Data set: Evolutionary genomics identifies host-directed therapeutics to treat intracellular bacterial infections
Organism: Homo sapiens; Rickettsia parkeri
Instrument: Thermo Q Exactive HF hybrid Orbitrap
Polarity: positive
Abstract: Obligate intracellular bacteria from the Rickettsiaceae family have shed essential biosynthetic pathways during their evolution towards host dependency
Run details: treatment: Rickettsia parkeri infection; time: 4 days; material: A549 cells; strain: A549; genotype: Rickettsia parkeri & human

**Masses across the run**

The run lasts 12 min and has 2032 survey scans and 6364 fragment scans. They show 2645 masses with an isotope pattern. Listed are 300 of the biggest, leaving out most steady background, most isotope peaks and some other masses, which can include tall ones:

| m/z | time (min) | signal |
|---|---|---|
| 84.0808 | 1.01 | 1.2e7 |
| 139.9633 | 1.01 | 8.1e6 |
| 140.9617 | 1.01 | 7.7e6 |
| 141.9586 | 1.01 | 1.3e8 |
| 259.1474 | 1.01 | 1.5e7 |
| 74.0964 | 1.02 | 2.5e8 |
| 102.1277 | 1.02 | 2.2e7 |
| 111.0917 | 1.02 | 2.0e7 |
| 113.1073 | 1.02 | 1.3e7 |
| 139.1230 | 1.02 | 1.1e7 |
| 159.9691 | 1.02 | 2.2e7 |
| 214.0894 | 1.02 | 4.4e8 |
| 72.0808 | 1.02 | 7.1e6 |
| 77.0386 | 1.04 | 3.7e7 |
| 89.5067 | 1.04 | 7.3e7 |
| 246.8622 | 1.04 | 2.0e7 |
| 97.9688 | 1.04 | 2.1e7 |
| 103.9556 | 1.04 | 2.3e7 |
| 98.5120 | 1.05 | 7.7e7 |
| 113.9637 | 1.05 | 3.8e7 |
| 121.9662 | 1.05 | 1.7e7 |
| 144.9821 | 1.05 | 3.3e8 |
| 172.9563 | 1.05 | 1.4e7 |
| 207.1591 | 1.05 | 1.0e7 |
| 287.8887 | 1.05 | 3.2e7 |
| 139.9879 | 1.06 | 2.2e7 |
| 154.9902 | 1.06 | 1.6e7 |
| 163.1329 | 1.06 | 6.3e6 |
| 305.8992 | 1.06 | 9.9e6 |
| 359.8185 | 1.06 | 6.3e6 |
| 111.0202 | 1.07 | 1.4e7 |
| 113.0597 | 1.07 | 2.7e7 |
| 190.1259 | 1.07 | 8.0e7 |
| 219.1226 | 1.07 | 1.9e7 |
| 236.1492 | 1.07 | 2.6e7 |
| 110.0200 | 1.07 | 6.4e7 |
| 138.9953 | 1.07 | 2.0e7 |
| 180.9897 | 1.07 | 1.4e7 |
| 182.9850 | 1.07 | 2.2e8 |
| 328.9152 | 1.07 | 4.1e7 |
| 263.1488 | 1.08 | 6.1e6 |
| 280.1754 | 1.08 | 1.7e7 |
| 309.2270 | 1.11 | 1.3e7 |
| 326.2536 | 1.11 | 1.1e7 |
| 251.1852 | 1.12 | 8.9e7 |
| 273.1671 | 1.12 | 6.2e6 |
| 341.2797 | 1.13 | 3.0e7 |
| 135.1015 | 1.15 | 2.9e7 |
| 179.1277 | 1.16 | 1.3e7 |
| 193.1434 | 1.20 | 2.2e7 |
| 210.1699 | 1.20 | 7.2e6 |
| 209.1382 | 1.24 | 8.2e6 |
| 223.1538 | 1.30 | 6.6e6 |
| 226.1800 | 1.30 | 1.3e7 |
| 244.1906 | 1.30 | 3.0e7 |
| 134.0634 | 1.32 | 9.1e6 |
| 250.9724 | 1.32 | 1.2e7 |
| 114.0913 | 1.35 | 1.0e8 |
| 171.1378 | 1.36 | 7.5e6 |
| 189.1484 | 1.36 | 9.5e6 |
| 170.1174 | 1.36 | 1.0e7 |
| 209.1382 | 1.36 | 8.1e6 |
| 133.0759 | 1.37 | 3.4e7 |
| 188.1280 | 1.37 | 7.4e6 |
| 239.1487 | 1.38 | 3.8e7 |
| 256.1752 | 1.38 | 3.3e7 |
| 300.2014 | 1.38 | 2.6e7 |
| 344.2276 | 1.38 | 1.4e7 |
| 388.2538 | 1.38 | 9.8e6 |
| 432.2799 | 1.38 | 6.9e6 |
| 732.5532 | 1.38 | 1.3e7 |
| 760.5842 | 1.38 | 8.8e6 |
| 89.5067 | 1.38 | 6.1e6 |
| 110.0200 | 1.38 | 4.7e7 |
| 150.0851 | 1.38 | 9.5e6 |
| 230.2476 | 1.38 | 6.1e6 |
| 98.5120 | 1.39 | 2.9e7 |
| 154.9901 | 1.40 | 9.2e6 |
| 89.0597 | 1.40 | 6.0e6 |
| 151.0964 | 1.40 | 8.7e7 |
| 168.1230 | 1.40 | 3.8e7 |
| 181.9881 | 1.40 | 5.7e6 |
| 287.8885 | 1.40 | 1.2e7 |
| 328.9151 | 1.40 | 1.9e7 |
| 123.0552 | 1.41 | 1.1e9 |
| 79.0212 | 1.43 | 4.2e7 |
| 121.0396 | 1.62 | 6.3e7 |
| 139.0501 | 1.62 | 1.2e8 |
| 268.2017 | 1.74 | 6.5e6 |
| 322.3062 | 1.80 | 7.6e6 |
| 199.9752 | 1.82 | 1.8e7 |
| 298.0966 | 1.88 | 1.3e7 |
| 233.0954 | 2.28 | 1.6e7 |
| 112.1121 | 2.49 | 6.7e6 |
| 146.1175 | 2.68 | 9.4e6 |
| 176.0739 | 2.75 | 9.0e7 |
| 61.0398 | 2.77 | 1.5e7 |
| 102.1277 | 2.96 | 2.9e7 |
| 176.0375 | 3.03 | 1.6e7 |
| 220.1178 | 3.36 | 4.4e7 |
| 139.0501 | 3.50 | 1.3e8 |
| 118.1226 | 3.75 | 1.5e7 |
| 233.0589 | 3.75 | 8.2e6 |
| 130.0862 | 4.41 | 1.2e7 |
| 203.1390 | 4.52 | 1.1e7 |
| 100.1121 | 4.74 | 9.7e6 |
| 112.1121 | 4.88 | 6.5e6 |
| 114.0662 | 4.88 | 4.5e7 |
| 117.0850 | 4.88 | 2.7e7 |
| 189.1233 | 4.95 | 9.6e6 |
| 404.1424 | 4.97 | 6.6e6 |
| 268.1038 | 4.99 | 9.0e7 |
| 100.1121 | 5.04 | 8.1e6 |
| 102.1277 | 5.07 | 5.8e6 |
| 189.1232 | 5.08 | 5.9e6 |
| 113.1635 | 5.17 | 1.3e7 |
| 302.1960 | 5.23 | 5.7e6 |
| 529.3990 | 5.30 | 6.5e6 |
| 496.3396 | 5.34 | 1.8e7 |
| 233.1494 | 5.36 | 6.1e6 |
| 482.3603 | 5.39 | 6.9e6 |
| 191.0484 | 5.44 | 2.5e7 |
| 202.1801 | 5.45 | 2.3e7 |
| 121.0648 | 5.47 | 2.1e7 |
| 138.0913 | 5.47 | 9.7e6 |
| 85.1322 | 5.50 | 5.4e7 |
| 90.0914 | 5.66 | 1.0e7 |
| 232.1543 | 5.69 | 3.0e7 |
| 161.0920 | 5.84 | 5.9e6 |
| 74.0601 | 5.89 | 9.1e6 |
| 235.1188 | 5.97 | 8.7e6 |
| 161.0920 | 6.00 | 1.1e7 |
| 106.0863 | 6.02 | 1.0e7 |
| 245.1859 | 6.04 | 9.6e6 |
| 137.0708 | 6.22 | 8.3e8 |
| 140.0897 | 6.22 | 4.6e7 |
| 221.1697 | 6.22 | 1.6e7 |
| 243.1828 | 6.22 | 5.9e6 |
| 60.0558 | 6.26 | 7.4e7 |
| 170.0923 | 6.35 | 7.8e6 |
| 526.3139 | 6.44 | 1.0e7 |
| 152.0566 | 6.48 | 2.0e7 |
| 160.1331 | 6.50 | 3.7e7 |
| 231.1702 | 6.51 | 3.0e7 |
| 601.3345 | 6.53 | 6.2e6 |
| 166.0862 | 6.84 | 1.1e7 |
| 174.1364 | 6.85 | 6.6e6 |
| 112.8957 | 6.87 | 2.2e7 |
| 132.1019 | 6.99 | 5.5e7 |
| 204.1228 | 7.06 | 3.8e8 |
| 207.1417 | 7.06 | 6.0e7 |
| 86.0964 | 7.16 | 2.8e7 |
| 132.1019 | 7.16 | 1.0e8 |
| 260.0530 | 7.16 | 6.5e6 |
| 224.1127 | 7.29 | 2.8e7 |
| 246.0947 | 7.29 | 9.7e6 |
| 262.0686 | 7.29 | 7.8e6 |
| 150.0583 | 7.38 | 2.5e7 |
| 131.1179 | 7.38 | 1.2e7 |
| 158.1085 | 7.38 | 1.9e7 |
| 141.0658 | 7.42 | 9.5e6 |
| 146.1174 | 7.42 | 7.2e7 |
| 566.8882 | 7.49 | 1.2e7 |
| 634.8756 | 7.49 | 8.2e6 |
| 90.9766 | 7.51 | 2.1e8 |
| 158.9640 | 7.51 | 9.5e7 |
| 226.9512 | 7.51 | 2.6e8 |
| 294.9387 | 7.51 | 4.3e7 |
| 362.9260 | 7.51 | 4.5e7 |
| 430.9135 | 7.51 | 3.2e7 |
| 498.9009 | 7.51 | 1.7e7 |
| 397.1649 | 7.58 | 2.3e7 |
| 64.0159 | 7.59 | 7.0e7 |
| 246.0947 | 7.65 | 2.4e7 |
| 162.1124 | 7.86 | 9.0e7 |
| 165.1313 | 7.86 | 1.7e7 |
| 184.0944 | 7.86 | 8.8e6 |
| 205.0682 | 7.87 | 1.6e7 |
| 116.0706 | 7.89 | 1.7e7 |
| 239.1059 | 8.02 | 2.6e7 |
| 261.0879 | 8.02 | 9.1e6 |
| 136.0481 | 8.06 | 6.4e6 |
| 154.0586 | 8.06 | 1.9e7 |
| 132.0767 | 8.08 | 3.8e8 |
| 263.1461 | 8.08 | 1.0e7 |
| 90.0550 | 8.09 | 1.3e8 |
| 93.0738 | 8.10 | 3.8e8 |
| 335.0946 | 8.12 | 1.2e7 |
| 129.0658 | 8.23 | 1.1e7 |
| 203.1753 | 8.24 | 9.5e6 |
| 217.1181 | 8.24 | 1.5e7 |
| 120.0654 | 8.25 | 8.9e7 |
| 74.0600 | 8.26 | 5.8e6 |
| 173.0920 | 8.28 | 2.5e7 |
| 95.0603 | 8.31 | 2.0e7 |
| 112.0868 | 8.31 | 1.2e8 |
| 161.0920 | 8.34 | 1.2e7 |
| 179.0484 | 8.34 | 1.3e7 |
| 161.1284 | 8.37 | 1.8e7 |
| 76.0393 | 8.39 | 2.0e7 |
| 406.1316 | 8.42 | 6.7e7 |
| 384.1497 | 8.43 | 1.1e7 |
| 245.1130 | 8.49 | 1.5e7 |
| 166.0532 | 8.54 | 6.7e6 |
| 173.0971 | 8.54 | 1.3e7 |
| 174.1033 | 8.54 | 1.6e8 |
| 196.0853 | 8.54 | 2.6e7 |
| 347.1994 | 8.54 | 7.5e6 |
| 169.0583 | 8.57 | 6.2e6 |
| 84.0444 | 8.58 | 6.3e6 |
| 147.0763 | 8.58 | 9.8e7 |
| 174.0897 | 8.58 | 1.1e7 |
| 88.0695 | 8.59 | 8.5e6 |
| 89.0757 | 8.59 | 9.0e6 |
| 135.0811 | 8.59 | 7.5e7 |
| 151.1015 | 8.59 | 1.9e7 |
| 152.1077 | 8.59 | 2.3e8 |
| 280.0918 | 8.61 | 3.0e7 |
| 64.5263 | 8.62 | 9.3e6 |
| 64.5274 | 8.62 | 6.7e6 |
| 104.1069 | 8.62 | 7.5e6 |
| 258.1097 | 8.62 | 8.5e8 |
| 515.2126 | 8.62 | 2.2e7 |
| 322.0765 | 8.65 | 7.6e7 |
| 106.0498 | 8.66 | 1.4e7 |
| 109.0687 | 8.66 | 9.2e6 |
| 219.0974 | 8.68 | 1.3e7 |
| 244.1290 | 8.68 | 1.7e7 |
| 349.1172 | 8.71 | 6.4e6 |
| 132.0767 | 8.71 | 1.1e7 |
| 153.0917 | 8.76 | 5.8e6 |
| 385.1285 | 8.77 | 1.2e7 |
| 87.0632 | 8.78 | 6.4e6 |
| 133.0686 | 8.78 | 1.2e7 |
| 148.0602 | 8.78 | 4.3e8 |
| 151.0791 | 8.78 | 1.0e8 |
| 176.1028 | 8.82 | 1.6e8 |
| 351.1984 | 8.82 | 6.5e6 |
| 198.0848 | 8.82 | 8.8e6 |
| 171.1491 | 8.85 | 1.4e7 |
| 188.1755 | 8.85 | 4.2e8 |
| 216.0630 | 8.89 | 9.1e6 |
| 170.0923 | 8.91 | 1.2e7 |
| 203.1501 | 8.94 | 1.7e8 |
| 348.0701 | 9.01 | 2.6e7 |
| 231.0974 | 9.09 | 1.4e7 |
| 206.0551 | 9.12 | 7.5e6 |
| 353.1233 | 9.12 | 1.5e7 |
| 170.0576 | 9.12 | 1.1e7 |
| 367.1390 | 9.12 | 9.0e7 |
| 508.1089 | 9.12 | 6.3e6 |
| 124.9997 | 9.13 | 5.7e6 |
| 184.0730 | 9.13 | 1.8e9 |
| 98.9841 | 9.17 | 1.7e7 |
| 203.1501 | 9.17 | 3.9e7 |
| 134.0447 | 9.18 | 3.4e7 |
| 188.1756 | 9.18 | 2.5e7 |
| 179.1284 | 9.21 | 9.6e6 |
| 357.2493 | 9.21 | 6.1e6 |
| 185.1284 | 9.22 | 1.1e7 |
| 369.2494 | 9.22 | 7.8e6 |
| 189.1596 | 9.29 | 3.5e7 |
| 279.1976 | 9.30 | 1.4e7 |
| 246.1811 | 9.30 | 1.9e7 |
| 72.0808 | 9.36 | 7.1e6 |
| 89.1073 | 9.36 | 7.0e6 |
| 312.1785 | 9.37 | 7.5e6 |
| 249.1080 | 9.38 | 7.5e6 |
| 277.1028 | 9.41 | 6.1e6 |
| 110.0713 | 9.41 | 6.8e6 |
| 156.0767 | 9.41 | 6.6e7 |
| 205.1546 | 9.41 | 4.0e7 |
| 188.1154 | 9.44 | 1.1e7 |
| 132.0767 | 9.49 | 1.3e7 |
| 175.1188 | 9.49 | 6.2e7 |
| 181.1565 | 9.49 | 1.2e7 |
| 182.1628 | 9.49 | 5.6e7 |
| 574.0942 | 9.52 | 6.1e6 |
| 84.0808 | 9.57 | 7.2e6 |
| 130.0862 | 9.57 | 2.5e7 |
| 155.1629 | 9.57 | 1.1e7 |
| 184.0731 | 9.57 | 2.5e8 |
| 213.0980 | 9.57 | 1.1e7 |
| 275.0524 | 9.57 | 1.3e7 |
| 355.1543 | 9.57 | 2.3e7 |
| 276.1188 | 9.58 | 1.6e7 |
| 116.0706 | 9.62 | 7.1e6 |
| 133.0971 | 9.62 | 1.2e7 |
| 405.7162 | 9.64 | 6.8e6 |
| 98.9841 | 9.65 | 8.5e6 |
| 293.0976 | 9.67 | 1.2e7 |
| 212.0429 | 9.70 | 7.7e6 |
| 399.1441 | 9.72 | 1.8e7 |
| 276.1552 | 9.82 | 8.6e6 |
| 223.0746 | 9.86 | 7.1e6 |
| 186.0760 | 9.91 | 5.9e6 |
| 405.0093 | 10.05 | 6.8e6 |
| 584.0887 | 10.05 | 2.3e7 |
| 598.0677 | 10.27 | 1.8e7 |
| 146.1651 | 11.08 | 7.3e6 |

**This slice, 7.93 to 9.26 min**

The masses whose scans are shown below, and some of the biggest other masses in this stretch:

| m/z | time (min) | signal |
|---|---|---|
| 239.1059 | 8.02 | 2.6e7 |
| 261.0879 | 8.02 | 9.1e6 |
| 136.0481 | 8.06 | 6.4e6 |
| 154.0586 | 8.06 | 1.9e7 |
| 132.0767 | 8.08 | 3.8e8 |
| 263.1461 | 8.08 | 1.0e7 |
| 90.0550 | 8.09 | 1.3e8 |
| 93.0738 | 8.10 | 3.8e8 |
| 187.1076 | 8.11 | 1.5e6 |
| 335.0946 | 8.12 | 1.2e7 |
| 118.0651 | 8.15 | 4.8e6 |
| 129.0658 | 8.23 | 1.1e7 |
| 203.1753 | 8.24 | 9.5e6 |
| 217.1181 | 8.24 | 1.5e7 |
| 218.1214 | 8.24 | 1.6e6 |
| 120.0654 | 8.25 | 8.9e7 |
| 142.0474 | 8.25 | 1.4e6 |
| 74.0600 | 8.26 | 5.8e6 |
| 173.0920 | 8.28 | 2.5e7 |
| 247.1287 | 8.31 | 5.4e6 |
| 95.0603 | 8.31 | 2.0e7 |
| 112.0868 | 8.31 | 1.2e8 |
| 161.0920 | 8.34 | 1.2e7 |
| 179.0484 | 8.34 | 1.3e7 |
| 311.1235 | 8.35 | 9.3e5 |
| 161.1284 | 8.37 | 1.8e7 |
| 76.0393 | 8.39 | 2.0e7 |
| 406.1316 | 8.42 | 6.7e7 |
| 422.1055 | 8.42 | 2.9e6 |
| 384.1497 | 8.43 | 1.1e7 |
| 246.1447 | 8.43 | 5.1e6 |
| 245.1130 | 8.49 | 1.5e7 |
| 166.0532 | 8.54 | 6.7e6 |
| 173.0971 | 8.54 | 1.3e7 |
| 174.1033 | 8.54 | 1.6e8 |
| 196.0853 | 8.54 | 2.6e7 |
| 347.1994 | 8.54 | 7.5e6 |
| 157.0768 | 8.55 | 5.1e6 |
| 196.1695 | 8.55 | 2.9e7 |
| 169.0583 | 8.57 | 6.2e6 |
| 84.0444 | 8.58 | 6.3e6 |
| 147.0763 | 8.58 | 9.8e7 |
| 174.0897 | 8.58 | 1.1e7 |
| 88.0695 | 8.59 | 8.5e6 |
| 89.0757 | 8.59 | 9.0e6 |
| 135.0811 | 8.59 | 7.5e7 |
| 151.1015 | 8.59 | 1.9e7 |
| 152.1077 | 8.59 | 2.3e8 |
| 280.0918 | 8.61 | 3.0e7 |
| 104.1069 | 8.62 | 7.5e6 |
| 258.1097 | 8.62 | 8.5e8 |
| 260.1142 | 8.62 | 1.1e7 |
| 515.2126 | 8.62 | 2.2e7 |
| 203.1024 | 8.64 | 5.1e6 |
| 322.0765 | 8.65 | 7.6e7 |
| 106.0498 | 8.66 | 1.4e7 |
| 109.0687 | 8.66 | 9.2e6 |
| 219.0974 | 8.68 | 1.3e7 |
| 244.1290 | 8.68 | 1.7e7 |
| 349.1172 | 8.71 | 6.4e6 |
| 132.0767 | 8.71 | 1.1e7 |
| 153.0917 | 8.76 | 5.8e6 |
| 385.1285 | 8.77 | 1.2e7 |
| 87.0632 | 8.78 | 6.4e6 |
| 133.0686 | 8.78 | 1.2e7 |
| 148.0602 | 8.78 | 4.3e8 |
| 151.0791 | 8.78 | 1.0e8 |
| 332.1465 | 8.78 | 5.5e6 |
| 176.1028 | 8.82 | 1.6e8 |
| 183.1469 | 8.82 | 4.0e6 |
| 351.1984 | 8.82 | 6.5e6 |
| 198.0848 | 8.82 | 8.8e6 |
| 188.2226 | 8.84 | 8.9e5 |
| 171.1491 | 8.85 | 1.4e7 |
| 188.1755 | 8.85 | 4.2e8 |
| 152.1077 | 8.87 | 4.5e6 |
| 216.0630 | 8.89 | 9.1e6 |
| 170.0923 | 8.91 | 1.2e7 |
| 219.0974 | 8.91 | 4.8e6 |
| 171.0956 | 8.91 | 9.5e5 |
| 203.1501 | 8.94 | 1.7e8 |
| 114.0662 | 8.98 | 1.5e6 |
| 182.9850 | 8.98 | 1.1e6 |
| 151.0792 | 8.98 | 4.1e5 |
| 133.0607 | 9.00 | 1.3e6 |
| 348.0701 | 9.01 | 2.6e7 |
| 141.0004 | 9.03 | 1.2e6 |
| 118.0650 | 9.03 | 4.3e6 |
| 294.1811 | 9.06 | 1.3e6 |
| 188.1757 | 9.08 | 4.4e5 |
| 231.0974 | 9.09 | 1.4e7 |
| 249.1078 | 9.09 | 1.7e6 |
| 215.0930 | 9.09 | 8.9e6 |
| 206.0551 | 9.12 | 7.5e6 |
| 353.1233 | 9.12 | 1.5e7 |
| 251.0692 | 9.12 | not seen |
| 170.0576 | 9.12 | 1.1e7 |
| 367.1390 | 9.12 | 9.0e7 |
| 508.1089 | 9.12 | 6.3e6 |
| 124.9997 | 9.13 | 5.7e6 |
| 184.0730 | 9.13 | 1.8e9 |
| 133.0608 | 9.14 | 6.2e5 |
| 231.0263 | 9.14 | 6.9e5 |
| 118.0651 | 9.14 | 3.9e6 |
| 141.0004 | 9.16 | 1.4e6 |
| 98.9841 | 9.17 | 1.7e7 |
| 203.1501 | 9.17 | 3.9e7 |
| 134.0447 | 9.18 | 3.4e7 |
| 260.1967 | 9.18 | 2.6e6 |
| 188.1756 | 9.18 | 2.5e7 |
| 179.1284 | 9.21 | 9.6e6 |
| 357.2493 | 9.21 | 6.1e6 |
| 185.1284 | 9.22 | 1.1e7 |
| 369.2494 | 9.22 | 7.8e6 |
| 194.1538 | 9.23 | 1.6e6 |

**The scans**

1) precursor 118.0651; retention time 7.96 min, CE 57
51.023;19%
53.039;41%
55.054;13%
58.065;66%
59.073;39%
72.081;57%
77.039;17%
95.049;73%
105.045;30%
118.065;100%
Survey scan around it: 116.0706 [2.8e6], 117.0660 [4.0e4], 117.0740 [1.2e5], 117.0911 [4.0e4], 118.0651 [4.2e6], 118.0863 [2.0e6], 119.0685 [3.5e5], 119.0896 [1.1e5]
Ion formula C8H8N+; adduct and structure open.

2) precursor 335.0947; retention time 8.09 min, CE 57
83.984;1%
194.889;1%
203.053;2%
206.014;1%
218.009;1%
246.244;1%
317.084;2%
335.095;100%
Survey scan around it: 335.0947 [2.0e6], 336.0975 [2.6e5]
Likely formula C11H20O10 ([M+Na]+, ion C11H20NaO10+). Estimated probability 0.78.
Assigned peaks:
  83.984: C3O3+•
  203.053: C6H12NaO6+
  317.084: C11H18NaO9+
  335.095: C11H20NaO10+ precursor
Ranked candidates for C11H20O10 [M+Na]+:
  Vicianose, OC1COC(OCC2OC(O)C(O)C(O)C2O)C(O)C1O (0.29)
  sambubiose, OCC1OC(O)C(OC2OCC(O)C(O)C2O)C(O)C1O (0.05)
  O=C(COC1OCC(O)C(O)C1O)C(O)C(O)C(O)CO (0.03)
  beta-Gal-(1->3)-Ara, OCC1OC(OC2C(O)COC(O)C2O)C(O)C(O)C1O (0.03)
  none of these (0.60)

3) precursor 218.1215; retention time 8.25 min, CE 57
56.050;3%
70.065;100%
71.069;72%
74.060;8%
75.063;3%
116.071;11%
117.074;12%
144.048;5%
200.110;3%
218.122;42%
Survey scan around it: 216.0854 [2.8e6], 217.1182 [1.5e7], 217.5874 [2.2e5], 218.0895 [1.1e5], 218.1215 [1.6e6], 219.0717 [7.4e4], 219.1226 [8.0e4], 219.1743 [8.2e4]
Likely formula C9H16N2O4 ([M+H]+, ion C9H17N2O4+). The selected precursor is its M+1 isotope peak. Estimated probability 0.93.

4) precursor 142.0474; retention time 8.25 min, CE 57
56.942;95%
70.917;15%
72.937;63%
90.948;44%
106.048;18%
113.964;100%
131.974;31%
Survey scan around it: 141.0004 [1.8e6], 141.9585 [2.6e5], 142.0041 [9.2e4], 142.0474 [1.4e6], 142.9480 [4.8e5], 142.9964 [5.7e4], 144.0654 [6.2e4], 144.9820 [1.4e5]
Ion formula C4H9NNaO3+; adduct and structure open. May be an in-source fragment. Much of the strong signal is not assigned to this ion.

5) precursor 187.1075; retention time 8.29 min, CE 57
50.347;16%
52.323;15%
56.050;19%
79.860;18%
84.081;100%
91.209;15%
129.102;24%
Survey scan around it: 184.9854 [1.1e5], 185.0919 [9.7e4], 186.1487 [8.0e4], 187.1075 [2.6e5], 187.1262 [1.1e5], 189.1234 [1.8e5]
Ion formula C8H15N2O3+; adduct and structure open. Estimated probability 0.99.
Assigned peaks:
  56.050: C3H6N+
  84.081: C5H10N+
  129.102: C6H13N2O+

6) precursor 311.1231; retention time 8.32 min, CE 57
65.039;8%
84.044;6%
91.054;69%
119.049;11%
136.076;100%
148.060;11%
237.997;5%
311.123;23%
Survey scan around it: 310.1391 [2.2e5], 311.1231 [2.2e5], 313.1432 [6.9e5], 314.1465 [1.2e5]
[M+H]+ of C14H18N2O6; probably tyrosylglutamic acid, NC(Cc1ccc(O)cc1)C(=O)NC(CCC(=O)O)C(=O)O or a near isomer. Estimated probability 0.76. Class: Carboxylic acids and derivatives.
Assigned peaks:
  65.039: C5H5+
  84.044: C4H6NO+
  91.054: C7H7+
  119.049: C8H7O+
  136.076: C8H10NO+
  148.060: C5H10NO4+
  311.123: C14H19N2O6+ precursor

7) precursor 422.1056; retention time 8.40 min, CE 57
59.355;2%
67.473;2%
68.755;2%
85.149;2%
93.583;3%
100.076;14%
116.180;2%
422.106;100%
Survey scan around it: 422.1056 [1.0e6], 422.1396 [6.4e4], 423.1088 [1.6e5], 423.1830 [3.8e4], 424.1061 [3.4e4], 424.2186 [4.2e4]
Gal.beta.1-4GlcNAc, CC(=O)NC1C(O)OC(CO)C(OC2OC(CO)C(O)C(O)C2O)C1O or a close isomer (C14H25NO11, [M+K]+). This ion alone may not settle the call. Estimated probability 0.92.
Assigned peaks:
  100.076: C5H10NO+
  422.106: C14H25KNO11+ precursor

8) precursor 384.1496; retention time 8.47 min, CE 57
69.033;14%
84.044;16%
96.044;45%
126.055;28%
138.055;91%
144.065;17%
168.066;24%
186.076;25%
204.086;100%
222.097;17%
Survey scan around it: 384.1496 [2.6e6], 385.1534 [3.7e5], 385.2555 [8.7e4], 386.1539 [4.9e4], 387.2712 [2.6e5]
Elutes with scan 7, and the two masses fit one molecule, C14H25NO11, as [M+K]+ there and [M+H]+ here. Level 2: Gal.beta.1-4GlcNAc | C14H25NO11 | [M+H]+ | CC(=O)NC1C(O)OC(CO)C(OC2OC(CO)C(O)C(O)C2O)C1O Regioisomers cannot be ruled out by MS2.
Assigned peaks:
  69.033: C4H5O+
  84.044: C4H6NO+
  96.044: C5H6NO+
  126.055: C6H8NO2+
  138.055: C7H8NO2+
  144.065: C6H10NO3+
  168.066: C8H10NO3+
  186.076: C8H12NO4+
  204.086: C8H14NO5+
  222.097: C8H16NO6+

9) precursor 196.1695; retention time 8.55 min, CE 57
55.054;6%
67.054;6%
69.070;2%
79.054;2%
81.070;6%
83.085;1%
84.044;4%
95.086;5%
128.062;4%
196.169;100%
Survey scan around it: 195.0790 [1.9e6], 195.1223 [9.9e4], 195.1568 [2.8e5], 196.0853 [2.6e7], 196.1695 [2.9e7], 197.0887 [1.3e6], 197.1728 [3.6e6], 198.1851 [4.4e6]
Likely formula C12H21NO ([M+H]+, ion C12H22NO+). Estimated probability 0.73.
Assigned peaks:
  55.054: C4H7+
  67.054: C5H7+
  69.070: C5H9+
  79.054: C6H7+
  81.070: C6H9+
  83.085: C6H11+
  84.044: C4H6NO+
  95.086: C7H11+
  196.169: C12H22NO+ precursor
Ranked candidates for C12H21NO [M+H]+:
  5-[(E)-oct-1-enyl]pyrrolidin-2-one, CCCCCCC=CC1CCC(=O)N1 (0.16)
  none of these (0.84)

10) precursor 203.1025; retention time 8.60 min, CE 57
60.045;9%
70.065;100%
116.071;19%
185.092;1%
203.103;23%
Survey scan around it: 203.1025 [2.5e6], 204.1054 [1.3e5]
Tentatively Ser-Pro, NC(CO)C(=O)N1CCCC1C(=O)O or a related isomer (C8H14N2O4, [M+H]+). Estimated probability 0.70.
Assigned peaks:
  60.045: C2H6NO+
  70.065: C4H8N+
  116.071: C5H10NO2+
  203.103: C8H15N2O4+ precursor

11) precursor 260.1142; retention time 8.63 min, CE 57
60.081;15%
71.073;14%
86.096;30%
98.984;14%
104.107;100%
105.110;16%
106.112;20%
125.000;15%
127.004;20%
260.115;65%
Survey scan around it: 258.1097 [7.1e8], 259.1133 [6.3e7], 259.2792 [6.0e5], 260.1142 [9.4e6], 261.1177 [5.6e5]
By mass alone: 104.107 C5H14NO+, 86.096 C5H12N+, 60.081 C3H10N+. Commonly read as 104.107 (choline), though other structures fit.

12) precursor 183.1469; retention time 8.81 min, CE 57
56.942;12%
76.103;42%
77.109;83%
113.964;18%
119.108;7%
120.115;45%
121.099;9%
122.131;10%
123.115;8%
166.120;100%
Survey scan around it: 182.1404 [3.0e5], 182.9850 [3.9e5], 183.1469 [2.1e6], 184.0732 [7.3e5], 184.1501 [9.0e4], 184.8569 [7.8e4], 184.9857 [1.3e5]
Mass differences fit NH3 to 166.120.

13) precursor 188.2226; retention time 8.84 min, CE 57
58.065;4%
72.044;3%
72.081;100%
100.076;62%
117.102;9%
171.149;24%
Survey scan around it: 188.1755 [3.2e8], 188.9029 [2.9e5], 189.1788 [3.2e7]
No confident match or formula. The spectrum may be mixed.

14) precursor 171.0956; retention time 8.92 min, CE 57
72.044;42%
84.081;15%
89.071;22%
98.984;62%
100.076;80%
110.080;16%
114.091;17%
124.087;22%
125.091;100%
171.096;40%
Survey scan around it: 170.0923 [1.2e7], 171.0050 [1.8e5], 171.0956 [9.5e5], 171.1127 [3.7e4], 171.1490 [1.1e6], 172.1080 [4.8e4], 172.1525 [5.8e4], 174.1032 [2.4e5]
Ion formula C7H12N3O2+; adduct and structure open. The selected precursor is its M+1 isotope peak. Estimated probability 0.98. The spectrum may be mixed.

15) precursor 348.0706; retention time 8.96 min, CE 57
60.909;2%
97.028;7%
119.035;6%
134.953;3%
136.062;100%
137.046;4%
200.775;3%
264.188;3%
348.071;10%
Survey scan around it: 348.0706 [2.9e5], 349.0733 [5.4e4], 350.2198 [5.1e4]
[M+H]+ of C10H14N5O7P, probably adenosine 5'-monophosphate, Nc1ncnc2c1ncn2C1OC(COP(=O)(O)O)C(O)C1O. Estimated probability 0.77.
Assigned peaks:
  97.028: C5H5O2+
  119.035: C5H3N4+
  136.062: C5H6N5+ protonated adenine
  137.046: C5H5N4O+
  348.071: C10H15N5O7P+ precursor
Ranked candidates for C10H14N5O7P [M+H]+:
  adenosine 5'-monophosphate, Nc1ncnc2c1ncn2C1OC(COP(=O)(O)O)C(O)C1O (0.77)
  2'-Adenylic acid, Nc1ncnc2c1ncn2C1OC(CO)C(O)C1OP(=O)(O)O (0.04)
  3'-AMP, Nc1ncnc2c1ncn2C1OC(CO)C(OP(=O)(O)O)C1O (0.03)
  none of these (0.16)

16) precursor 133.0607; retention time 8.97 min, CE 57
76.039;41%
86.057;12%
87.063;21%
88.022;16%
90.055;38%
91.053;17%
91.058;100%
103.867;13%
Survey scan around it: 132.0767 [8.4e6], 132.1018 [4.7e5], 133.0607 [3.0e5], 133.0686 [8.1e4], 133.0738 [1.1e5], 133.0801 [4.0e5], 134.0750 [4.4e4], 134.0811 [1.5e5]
Likely formula C4H8N2O3 ([M+H]+, ion C4H9N2O3+). Much of the strong signal is not assigned to this ion. The spectrum may be mixed.

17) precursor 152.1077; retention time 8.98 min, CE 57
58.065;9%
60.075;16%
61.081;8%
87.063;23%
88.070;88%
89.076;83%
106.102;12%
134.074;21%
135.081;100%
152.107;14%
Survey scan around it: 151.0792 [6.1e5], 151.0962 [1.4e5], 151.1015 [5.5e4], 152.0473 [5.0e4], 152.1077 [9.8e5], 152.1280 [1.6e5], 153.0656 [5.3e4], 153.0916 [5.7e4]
Mass differences fit NH3 to 135.081, CH2O2 to 106.102. By mass alone: 58.065 C3H8N+.

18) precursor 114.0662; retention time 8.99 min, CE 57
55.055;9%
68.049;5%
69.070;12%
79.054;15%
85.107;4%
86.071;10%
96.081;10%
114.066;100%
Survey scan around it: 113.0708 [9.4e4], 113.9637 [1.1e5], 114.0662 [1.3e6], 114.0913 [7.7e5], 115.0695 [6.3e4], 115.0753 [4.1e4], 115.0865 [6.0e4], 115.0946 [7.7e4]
Ion formula C4H8N3O+; adduct and structure open. A better scan would help confirm this.

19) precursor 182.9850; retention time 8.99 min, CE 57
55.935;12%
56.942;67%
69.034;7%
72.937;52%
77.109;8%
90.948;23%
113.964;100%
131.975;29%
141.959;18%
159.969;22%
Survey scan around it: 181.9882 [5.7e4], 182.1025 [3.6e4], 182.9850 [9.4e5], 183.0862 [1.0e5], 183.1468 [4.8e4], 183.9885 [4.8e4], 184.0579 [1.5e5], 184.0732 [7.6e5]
Likely inorganic or metal-containing ion. Estimated probability 0.80.

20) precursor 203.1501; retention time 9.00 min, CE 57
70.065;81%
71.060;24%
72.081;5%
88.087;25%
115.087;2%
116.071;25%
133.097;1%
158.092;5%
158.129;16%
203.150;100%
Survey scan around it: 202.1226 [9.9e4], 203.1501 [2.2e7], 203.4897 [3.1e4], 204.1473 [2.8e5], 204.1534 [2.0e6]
Tentatively Symmetric dimethylarginine, CN=C(NC)NCCCC(N)C(=O)O (C8H18N4O2, [M+H]+). Estimated probability 0.52.
Assigned peaks:
  70.065: C4H8N+
  71.060: C3H7N2+
  72.081: C4H10N+
  88.087: C3H10N3+
  116.071: C5H10NO2+
  158.092: C6H12N3O2+
  158.129: C7H16N3O+
  203.150: C8H19N4O2+ precursor
Ranked candidates for C8H18N4O2 [M+H]+:
  Symmetric dimethylarginine, CN=C(NC)NCCCC(N)C(=O)O (0.52)
  N,N-dimethylarginine, [H]N=C(NCCCC(N)C(=O)O)N(C)C (0.12)
  none of these (0.36)

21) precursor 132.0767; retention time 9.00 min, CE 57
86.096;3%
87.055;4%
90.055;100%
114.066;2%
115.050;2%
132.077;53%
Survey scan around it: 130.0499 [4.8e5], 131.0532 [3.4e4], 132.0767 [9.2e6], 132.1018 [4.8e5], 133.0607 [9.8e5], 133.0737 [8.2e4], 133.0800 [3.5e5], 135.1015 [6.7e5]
[M+H]+ of C4H9N3O2, probably Creatine, CN(CC(=O)O)C(=N)N. Estimated probability 0.88. Class: Carboxylic acids and derivatives.
Assigned peaks:
  87.055: C3H7N2O+
  90.055: C3H8NO2+
  132.077: C4H10N3O2+ precursor
Ranked candidates for C4H9N3O2 [M+H]+:
  Creatine, CN(CC(=O)O)C(=N)N (0.88)
  none of these (0.12)

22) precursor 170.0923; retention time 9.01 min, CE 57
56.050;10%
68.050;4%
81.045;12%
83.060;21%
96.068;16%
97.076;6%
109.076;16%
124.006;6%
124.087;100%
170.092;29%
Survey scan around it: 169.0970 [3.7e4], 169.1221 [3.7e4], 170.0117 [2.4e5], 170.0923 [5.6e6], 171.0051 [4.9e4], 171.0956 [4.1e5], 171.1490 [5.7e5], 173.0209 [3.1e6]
[M+H]+ of C7H11N3O2, probably 1-Methyl-L-histidine, Cn1cnc(CC(N)C(=O)O)c1. Estimated probability 0.88.
Assigned peaks:
  56.050: C3H6N+
  81.045: C4H5N2+ (piece *c1cn(C)cn1)
  83.060: C4H7N2+ (piece *c1cn(C)cn1)
  97.076: C5H9N2+ (piece *Cc1cn(C)cn1)
  109.076: C6H9N2+
  124.087: C6H10N3+
  170.092: C7H12N3O2+ precursor
Ranked candidates for C7H11N3O2 [M+H]+:
  1-Methyl-L-histidine, Cn1cnc(CC(N)C(=O)O)c1 (0.88)
  none of these (0.12)

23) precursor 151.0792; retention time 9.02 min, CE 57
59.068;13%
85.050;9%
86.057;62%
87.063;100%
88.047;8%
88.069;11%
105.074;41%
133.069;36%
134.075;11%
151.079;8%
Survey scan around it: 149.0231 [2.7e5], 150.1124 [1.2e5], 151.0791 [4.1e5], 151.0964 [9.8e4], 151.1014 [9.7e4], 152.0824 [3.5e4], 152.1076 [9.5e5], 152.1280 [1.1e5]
Mass differences fit H2O to 133.069, CH2O2 to 105.074, CH2O2 + H2O to 87.063.

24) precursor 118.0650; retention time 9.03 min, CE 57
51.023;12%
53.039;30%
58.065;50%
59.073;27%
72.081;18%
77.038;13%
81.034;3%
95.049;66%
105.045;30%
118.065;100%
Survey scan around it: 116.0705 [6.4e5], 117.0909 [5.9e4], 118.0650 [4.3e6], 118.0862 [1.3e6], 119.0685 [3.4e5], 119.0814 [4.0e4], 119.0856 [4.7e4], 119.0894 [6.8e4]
Ion formula C8H8N+; adduct and structure open.

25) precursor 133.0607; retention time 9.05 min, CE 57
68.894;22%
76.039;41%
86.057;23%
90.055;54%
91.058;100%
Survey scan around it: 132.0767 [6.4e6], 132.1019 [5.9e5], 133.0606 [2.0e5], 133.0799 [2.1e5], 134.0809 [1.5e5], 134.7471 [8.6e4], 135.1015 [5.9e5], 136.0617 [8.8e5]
Likely formula C4H8N2O3 ([M+H]+, ion C4H9N2O3+). The spectrum may be mixed.

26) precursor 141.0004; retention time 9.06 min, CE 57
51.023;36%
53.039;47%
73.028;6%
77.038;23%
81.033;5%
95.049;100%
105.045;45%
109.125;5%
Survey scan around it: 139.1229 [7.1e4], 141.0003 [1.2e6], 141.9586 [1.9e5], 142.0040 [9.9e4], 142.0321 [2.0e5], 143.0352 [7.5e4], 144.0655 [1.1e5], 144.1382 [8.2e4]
Ion formula C6H5O2S+; adduct and structure open. Much of the strong signal is not assigned to this ion.

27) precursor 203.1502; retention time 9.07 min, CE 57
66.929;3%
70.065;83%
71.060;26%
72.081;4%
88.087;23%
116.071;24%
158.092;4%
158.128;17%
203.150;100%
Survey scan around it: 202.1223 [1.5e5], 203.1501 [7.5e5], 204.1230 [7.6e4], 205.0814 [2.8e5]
Tentatively Symmetric dimethylarginine, CN=C(NC)NCCCC(N)C(=O)O (C8H18N4O2, [M+H]+). Estimated probability 0.52.
Assigned peaks:
  70.065: C4H8N+
  71.060: C3H7N2+
  72.081: C4H10N+
  88.087: C3H10N3+
  116.071: C5H10NO2+
  158.092: C6H12N3O2+
  158.128: C7H16N3O+
  203.150: C8H19N4O2+ precursor
Ranked candidates for C8H18N4O2 [M+H]+:
  Symmetric dimethylarginine, CN=C(NC)NCCCC(N)C(=O)O (0.52)
  N,N-dimethylarginine, [H]N=C(NCCCC(N)C(=O)O)N(C)C (0.12)
  none of these (0.36)

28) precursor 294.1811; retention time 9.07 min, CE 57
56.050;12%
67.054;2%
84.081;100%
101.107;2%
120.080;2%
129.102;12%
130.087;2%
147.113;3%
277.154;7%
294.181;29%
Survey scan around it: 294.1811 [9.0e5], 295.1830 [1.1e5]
Tentatively Lysylphenylalanine, NCCCCC(N)C(=O)NC(Cc1ccccc1)C(=O)O or a related isomer (C15H23N3O3, [M+H]+). Estimated probability 0.59.
Assigned peaks:
  56.050: C3H6N+
  84.081: C5H10N+
  129.102: C6H13N2O+
  277.154: C15H21N2O3+
  294.181: C15H24N3O3+ precursor

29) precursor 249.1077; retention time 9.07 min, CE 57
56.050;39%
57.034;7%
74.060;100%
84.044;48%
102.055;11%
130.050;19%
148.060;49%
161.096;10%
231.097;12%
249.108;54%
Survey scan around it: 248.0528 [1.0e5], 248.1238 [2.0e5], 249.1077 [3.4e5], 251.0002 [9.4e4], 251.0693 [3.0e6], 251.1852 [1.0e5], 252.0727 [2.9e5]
[M+H]+ of C9H16N2O6; probably Thr-Glu, CC(O)C(N)C(=O)NC(CCC(=O)O)C(=O)O or a near isomer. Estimated probability 0.72. Class: Carboxylic acids and derivatives.
Assigned peaks:
  56.050: C3H6N+
  57.034: C3H5O+
  74.060: C3H8NO+
  84.044: C4H6NO+
  102.055: C4H8NO2+
  130.050: C5H8NO3+
  148.060: C5H10NO4+
  231.097: C9H15N2O5+
  249.108: C9H17N2O6+ precursor

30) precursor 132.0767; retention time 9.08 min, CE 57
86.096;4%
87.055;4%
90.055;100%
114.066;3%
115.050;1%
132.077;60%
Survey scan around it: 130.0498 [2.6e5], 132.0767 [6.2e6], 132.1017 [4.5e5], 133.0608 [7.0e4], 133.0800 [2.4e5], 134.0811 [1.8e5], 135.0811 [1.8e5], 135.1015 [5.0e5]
[M+H]+ of C4H9N3O2, probably Creatine, CN(CC(=O)O)C(=N)N. Estimated probability 0.88.
Assigned peaks:
  87.055: C3H7N2O+
  90.055: C3H8NO2+
  132.077: C4H10N3O2+ precursor
Ranked candidates for C4H9N3O2 [M+H]+:
  Creatine, CN(CC(=O)O)C(=N)N (0.88)
  none of these (0.12)

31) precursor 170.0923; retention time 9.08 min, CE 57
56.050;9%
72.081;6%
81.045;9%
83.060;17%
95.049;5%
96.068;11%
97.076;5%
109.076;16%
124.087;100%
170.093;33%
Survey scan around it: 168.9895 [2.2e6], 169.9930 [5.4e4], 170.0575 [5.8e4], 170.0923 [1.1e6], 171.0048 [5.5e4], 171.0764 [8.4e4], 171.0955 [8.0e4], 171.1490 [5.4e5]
[M+H]+ of C7H11N3O2, probably 1-Methyl-L-histidine, Cn1cnc(CC(N)C(=O)O)c1. Estimated probability 0.87.
Assigned peaks:
  56.050: C3H6N+
  72.081: C4H10N+
  81.045: C4H5N2+ (piece *c1cn(C)cn1)
  83.060: C4H7N2+ (piece *c1cn(C)cn1)
  95.049: C6H7O+
  97.076: C5H9N2+ (piece *Cc1cn(C)cn1)
  109.076: C6H9N2+
  124.087: C6H10N3+
  170.093: C7H12N3O2+ precursor
Ranked candidates for C7H11N3O2 [M+H]+:
  1-Methyl-L-histidine, Cn1cnc(CC(N)C(=O)O)c1 (0.87)
  none of these (0.13)

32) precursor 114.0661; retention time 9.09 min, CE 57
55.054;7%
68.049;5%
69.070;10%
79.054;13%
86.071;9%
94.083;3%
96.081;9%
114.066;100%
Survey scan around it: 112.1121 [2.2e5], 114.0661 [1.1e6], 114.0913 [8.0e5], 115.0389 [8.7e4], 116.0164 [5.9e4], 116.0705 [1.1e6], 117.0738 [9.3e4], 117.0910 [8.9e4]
Ion formula C4H8N3O+; adduct and structure open. A better scan would help confirm this.

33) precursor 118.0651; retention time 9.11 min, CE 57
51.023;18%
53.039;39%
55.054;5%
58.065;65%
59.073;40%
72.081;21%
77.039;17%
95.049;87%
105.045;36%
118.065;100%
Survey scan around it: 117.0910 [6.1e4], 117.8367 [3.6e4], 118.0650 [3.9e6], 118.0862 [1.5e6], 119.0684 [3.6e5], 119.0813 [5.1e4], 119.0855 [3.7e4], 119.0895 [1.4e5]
Ion formula C8H8N+; adduct and structure open.

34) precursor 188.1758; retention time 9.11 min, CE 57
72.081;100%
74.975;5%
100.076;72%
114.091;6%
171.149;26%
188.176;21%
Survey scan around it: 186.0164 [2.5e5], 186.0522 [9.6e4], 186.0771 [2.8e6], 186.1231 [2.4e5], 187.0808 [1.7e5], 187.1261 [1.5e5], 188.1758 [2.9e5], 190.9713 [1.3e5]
Tentatively N1-Acetylspermidine, CC(=O)NCCCNCCCCN (C9H21N3O, [M+H]+). Estimated probability 0.52.
Assigned peaks:
  72.081: C4H10N+
  100.076: C5H10NO+
  114.091: C6H12NO+
  171.149: C9H19N2O+
  188.176: C9H22N3O+ precursor
Ranked candidates for C9H21N3O [M+H]+:
  N1-Acetylspermidine, CC(=O)NCCCNCCCCN (0.52)
  N8-Acetylspermidine, CC(=O)NCCCCNCCCN (0.06)
  none of these (0.42)

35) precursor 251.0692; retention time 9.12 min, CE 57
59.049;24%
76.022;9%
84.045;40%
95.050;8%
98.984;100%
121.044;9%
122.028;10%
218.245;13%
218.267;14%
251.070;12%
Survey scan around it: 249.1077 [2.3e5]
Ion formula C8H15N2O5S+; adduct and structure open. A better scan would help confirm this. Much of the strong signal is not assigned to this ion.

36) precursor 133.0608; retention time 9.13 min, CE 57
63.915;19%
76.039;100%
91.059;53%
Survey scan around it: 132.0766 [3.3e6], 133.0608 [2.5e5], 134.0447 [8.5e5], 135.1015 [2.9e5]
Likely formula C4H8N2O3 ([M+H]+, ion C4H9N2O3+). Estimated probability 0.73.
Assigned peaks:
  76.039: C2H6NO2+

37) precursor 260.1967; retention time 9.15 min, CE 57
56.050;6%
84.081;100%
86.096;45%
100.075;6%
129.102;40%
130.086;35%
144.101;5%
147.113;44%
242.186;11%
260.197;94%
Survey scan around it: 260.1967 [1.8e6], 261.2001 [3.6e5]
Tentatively H-Lys-Leu-OH, CC(C)CC(NC(=O)C(N)CCCCN)C(=O)O or a related isomer (C12H25N3O3, [M+H]+). Estimated probability 0.56.
Assigned peaks:
  56.050: C3H6N+
  84.081: C5H10N+
  86.096: C5H12N+
  100.075: C5H10NO+
  129.102: C6H13N2O+
  130.086: C6H12NO2+
  144.101: C7H14NO2+
  147.113: C6H15N2O2+
  242.186: C12H24N3O2+
  260.197: C12H26N3O3+ precursor

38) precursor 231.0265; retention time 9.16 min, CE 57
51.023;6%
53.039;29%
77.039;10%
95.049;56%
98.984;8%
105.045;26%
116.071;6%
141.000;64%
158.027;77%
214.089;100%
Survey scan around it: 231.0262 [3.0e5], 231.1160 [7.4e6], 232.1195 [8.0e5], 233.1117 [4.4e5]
Tentative composition C8H11N2O2S2+. Estimated probability 0.83. The spectrum may be mixed.
Assigned peaks:
  51.023: C4H3+
  53.039: C4H5+
  77.039: C6H5+
  95.049: C6H7O+
  105.045: C6H5N2+
  141.000: C6H5O2S+
  158.027: C6H8NO2S+

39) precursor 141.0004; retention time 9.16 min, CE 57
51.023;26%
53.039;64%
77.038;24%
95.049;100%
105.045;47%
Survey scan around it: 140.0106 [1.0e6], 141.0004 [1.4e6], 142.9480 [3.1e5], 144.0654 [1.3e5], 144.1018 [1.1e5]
Ion formula C6H5O2S+; adduct and structure open. May be an in-source fragment. Much of the strong signal is not assigned to this ion.

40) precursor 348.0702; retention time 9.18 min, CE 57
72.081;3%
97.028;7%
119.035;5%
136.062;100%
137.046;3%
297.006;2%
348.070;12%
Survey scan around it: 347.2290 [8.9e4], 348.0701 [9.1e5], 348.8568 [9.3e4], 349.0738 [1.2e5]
[M+H]+ of C10H14N5O7P, probably adenosine 5'-monophosphate, Nc1ncnc2c1ncn2C1OC(COP(=O)(O)O)C(O)C1O. Estimated probability 0.77.
Assigned peaks:
  97.028: C5H5O2+
  119.035: C5H3N4+
  136.062: C5H6N5+ protonated adenine
  348.070: C10H15N5O7P+ precursor
Ranked candidates for C10H14N5O7P [M+H]+:
  adenosine 5'-monophosphate, Nc1ncnc2c1ncn2C1OC(COP(=O)(O)O)C(O)C1O (0.77)
  2'-Adenylic acid, Nc1ncnc2c1ncn2C1OC(CO)C(O)C1OP(=O)(O)O (0.04)
  3'-AMP, Nc1ncnc2c1ncn2C1OC(CO)C(OP(=O)(O)O)C1O (0.03)
  none of these (0.16)

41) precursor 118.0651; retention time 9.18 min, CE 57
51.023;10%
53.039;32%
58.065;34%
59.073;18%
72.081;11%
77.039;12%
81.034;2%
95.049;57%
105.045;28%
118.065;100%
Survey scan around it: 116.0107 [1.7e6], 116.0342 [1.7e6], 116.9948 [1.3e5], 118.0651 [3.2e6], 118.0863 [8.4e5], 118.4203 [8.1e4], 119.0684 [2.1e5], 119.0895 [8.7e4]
Ion formula C8H8N+; adduct and structure open.

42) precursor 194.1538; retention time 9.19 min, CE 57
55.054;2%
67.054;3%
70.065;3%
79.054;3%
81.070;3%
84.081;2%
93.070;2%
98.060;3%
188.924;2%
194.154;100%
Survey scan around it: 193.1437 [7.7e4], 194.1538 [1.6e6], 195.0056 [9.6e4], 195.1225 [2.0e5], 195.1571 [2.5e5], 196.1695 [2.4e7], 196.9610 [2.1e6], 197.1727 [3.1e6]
Likely formula C12H19NO ([M+H]+, ion C12H20NO+). Estimated probability 0.83.
Assigned peaks:
  55.054: C4H7+
  67.054: C5H7+
  70.065: C4H8N+
  79.054: C6H7+
  81.070: C6H9+
  84.081: C5H10N+
  93.070: C7H9+
  98.060: C5H8NO+
  194.154: C12H20NO+ precursor
Ranked candidates for C12H19NO [M+H]+:
  1-azatricyclo[7.3.1.05,13]tridecan-2-one, O=C1CCC2CCCC3CCCN1C32 (0.15)
  4-methyl-9-azatricyclo[7.3.0.03,5]dodecan-8-one, CC1C2CCC(=O)N3CCCC3CC12 (0.06)
  C=CCC1CCCC(=O)N2CCCC12 (0.05)
  none of these (0.74)

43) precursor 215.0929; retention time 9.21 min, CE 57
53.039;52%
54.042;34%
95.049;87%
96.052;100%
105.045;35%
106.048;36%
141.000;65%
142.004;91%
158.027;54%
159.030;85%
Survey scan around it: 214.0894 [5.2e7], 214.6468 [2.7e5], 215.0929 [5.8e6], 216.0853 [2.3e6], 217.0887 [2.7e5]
Mass differences fit C4H8 to 159.030. By mass alone: 105.045 C6H5N2+, 95.049 C6H7O+, 53.039 C4H5+.

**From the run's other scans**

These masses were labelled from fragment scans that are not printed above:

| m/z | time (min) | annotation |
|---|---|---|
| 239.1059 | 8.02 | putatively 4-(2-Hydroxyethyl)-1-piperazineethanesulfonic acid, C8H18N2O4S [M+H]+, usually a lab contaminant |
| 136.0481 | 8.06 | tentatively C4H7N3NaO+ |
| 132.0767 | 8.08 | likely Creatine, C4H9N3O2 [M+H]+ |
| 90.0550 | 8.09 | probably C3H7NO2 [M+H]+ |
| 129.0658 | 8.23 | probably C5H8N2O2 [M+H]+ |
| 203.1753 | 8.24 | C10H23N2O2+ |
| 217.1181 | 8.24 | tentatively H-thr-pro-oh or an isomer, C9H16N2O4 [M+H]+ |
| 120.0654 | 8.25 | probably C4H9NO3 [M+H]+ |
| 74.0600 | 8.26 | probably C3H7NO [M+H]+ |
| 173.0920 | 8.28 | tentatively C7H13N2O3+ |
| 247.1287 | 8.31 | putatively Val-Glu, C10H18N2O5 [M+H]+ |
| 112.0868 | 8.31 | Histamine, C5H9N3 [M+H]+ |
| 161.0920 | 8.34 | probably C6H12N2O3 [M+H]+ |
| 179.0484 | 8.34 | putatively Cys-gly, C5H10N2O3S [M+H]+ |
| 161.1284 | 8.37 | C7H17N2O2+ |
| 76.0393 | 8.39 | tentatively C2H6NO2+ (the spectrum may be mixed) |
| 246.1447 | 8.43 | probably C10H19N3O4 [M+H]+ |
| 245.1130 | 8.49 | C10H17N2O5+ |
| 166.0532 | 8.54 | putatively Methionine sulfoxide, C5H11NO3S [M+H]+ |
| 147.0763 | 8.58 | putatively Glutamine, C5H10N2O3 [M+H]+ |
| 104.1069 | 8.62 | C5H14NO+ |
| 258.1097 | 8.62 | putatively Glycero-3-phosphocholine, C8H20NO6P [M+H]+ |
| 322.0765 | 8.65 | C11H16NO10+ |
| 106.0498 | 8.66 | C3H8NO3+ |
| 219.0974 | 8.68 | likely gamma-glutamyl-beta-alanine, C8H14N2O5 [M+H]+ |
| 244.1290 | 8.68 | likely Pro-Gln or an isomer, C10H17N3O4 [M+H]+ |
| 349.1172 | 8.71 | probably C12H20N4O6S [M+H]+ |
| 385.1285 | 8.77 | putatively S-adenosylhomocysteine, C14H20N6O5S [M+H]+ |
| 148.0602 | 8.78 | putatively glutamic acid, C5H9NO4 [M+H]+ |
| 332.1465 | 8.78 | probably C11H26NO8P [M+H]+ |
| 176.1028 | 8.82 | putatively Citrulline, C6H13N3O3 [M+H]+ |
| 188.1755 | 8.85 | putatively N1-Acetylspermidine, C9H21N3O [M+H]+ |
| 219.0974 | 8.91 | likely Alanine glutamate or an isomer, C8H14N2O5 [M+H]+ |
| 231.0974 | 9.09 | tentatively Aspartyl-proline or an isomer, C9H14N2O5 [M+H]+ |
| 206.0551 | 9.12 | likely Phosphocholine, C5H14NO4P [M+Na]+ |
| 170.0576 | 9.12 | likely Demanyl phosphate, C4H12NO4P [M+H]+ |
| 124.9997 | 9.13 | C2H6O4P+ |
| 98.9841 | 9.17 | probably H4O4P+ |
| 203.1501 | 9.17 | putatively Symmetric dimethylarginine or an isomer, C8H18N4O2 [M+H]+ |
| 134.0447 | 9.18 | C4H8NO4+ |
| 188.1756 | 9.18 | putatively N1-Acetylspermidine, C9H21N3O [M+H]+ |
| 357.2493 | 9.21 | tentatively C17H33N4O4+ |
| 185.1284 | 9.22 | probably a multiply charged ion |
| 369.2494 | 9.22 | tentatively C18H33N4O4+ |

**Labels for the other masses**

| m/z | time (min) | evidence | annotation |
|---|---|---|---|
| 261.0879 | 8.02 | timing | probably [M+Na]+ of the molecule that gives 239.1059 (C8H18N2O4S), usually a lab contaminant |
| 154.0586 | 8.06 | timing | probably [M+Na]+ of the molecule that gives 132.0767 (likely Creatine) |
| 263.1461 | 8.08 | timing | probably [2M+H]+ of the molecule that gives 132.0767 (likely Creatine) |
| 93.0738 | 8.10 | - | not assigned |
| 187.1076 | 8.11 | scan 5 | C8H15N2O3+ |
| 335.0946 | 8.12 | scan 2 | probably C11H20O10 [M+Na]+ |
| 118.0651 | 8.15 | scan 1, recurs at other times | probably C8H8N+ (perhaps background, or a peak's tail) |
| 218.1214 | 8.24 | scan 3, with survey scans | probably an isotope peak of 217.1181 |
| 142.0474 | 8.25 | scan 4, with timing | probably [M+Na]+ of the molecule that gives 120.0654 (C4H9NO3) |
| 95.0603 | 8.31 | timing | probably [M+H-NH3]+ of the molecule that gives 112.0868 (Histamine) |
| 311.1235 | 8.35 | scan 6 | likely tyrosylglutamic acid or an isomer, C14H18N2O6 [M+H]+ |
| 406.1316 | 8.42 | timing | probably [M+Na]+ of the molecule that gives 384.1497 (putatively Gal.beta.1-4GlcNAc or an isomer) |
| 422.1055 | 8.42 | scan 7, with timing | probably [M+K]+ of the molecule that gives 384.1497 (putatively Gal.beta.1-4GlcNAc or an isomer) |
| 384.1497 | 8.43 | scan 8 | putatively Gal.beta.1-4GlcNAc or an isomer, C14H25NO11 [M+H]+ |
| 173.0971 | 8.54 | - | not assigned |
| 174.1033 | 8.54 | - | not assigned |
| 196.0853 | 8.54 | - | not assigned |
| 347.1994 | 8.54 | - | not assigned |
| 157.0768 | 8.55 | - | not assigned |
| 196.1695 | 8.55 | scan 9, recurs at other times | probably C12H21NO [M+H]+ (perhaps background, or a peak's tail) |
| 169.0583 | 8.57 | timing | probably [M+Na]+ of the molecule that gives 147.0763 (putatively Glutamine) |
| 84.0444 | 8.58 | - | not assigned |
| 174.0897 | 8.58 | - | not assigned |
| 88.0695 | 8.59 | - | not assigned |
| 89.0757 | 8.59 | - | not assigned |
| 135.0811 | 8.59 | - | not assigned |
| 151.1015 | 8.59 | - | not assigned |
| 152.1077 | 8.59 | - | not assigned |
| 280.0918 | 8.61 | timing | probably [M+Na]+ of the molecule that gives 258.1097 (putatively Glycero-3-phosphocholine) |
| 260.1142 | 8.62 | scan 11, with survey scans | probably an isotope peak of 258.1097 |
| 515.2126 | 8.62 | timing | probably [2M+H]+ of the molecule that gives 258.1097 (putatively Glycero-3-phosphocholine) |
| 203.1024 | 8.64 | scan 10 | tentatively Ser-Pro or an isomer, C8H14N2O4 [M+H]+ |
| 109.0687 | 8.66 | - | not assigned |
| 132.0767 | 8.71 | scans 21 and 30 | likely Creatine, C4H9N3O2 [M+H]+ |
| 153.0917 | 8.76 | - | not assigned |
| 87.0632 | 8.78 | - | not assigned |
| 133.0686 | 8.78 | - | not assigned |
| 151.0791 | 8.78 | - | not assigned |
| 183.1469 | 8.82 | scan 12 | not assigned |
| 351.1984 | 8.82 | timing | probably [2M+H]+ of the molecule that gives 176.1028 (putatively Citrulline) |
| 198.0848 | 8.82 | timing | probably [M+Na]+ of the molecule that gives 176.1028 (putatively Citrulline) |
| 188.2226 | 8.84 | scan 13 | not assigned |
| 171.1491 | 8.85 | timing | probably [M+H-NH3]+ of the molecule that gives 188.1755 (putatively N1-Acetylspermidine) |
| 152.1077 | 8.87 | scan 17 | not assigned |
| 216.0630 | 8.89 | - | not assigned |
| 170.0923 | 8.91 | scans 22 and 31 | likely 1-Methyl-L-histidine, C7H11N3O2 [M+H]+ |
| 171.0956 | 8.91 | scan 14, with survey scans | probably an isotope peak of 170.0923 |
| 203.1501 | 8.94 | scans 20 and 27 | tentatively Symmetric dimethylarginine, C8H18N4O2 [M+H]+ |
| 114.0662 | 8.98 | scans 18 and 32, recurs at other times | probably C4H8N3O+ (perhaps background, or a peak's tail) |
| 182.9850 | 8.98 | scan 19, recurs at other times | probably an inorganic or metal-containing ion (perhaps background, or a peak's tail) |
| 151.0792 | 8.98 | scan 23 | not assigned |
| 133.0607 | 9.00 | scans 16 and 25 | probably C4H8N2O3 [M+H]+ (the spectrum may be mixed) |
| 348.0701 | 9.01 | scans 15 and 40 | likely adenosine 5'-monophosphate, C10H14N5O7P [M+H]+ |
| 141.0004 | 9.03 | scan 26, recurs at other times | probably C6H5O2S+ (the spectrum may be mixed) (perhaps background, or a peak's tail) |
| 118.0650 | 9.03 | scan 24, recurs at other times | probably C8H8N+ (perhaps background, or a peak's tail) |
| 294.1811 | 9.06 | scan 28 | tentatively Lysylphenylalanine or an isomer, C15H23N3O3 [M+H]+ |
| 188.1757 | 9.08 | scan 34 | tentatively N1-Acetylspermidine, C9H21N3O [M+H]+ |
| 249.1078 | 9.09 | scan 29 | likely Thr-Glu or an isomer, C9H16N2O6 [M+H]+ |
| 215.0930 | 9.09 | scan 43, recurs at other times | not assigned (perhaps background, or a peak's tail) |
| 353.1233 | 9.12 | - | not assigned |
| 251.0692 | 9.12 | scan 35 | probably C8H15N2O5S+ (the spectrum may be mixed) (not in the survey scan, so doubtful) |
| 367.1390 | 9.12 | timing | probably [2M+H]+ of the molecule that gives 206.0551 (likely Phosphocholine) |
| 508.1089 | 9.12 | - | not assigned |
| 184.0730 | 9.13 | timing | probably [M+H]+ of the molecule that gives 206.0551 (likely Phosphocholine) |
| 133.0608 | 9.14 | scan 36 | probably C4H8N2O3 [M+H]+ |
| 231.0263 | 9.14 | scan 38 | tentatively C8H11N2O2S2+ (the spectrum may be mixed) |
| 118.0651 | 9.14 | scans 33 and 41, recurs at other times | probably C8H8N+ (perhaps background, or a peak's tail) |
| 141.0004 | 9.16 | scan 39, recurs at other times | probably C6H5O2S+ (the spectrum may be mixed) (perhaps background, or a peak's tail) |
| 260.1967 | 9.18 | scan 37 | tentatively H-Lys-Leu-OH or an isomer, C12H25N3O3 [M+H]+ |
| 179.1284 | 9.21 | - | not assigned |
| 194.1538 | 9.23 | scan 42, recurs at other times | probably C12H19NO [M+H]+ (perhaps background, or a peak's tail) |

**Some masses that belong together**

- At 8.02 min, 2 masses probably come from one molecule, putatively 4-(2-Hydroxyethyl)-1-piperazineethanesulfonic acid (C8H18N2O4S), usually a lab contaminant: 239.1059 [M+H]+ and 261.0879 [M+Na]+.
- At 8.08 min, 3 masses probably come from one molecule, likely Creatine (C4H9N3O2): 132.0767 [M+H]+, 154.0586 [M+Na]+ and 263.1461 [2M+H]+.
- At 8.25 min, 2 masses probably come from one molecule, C4H9NO3: 120.0654 [M+H]+ and 142.0474 [M+Na]+.
- At 8.31 min, 2 masses probably come from one molecule, Histamine (C5H9N3): 112.0868 [M+H]+ and 95.0603 [M+H-NH3]+.
- At 8.43 min, 3 masses probably come from one molecule, putatively Gal.beta.1-4GlcNAc or an isomer (C14H25NO11): 384.1497 [M+H]+, 406.1316 [M+Na]+ and 422.1055 [M+K]+.
- At 8.58 min, 2 masses probably come from one molecule, putatively Glutamine (C5H10N2O3): 147.0763 [M+H]+ and 169.0583 [M+Na]+.
- At 8.62 min, 3 masses probably come from one molecule, putatively Glycero-3-phosphocholine (C8H20NO6P): 258.1097 [M+H]+, 280.0918 [M+Na]+ and 515.2126 [2M+H]+.
- At 8.82 min, 3 masses probably come from one molecule, putatively Citrulline (C6H13N3O3): 176.1028 [M+H]+, 198.0848 [M+Na]+ and 351.1984 [2M+H]+.
- At 8.85 min, 2 masses probably come from one molecule, putatively N1-Acetylspermidine (C9H21N3O): 188.1755 [M+H]+ and 171.1491 [M+H-NH3]+.
- At 9.12 min, 3 masses probably come from one molecule, likely Phosphocholine (C5H14NO4P): 206.0551 [M+Na]+, 184.0730 [M+H]+ and 367.1390 [2M+H]+.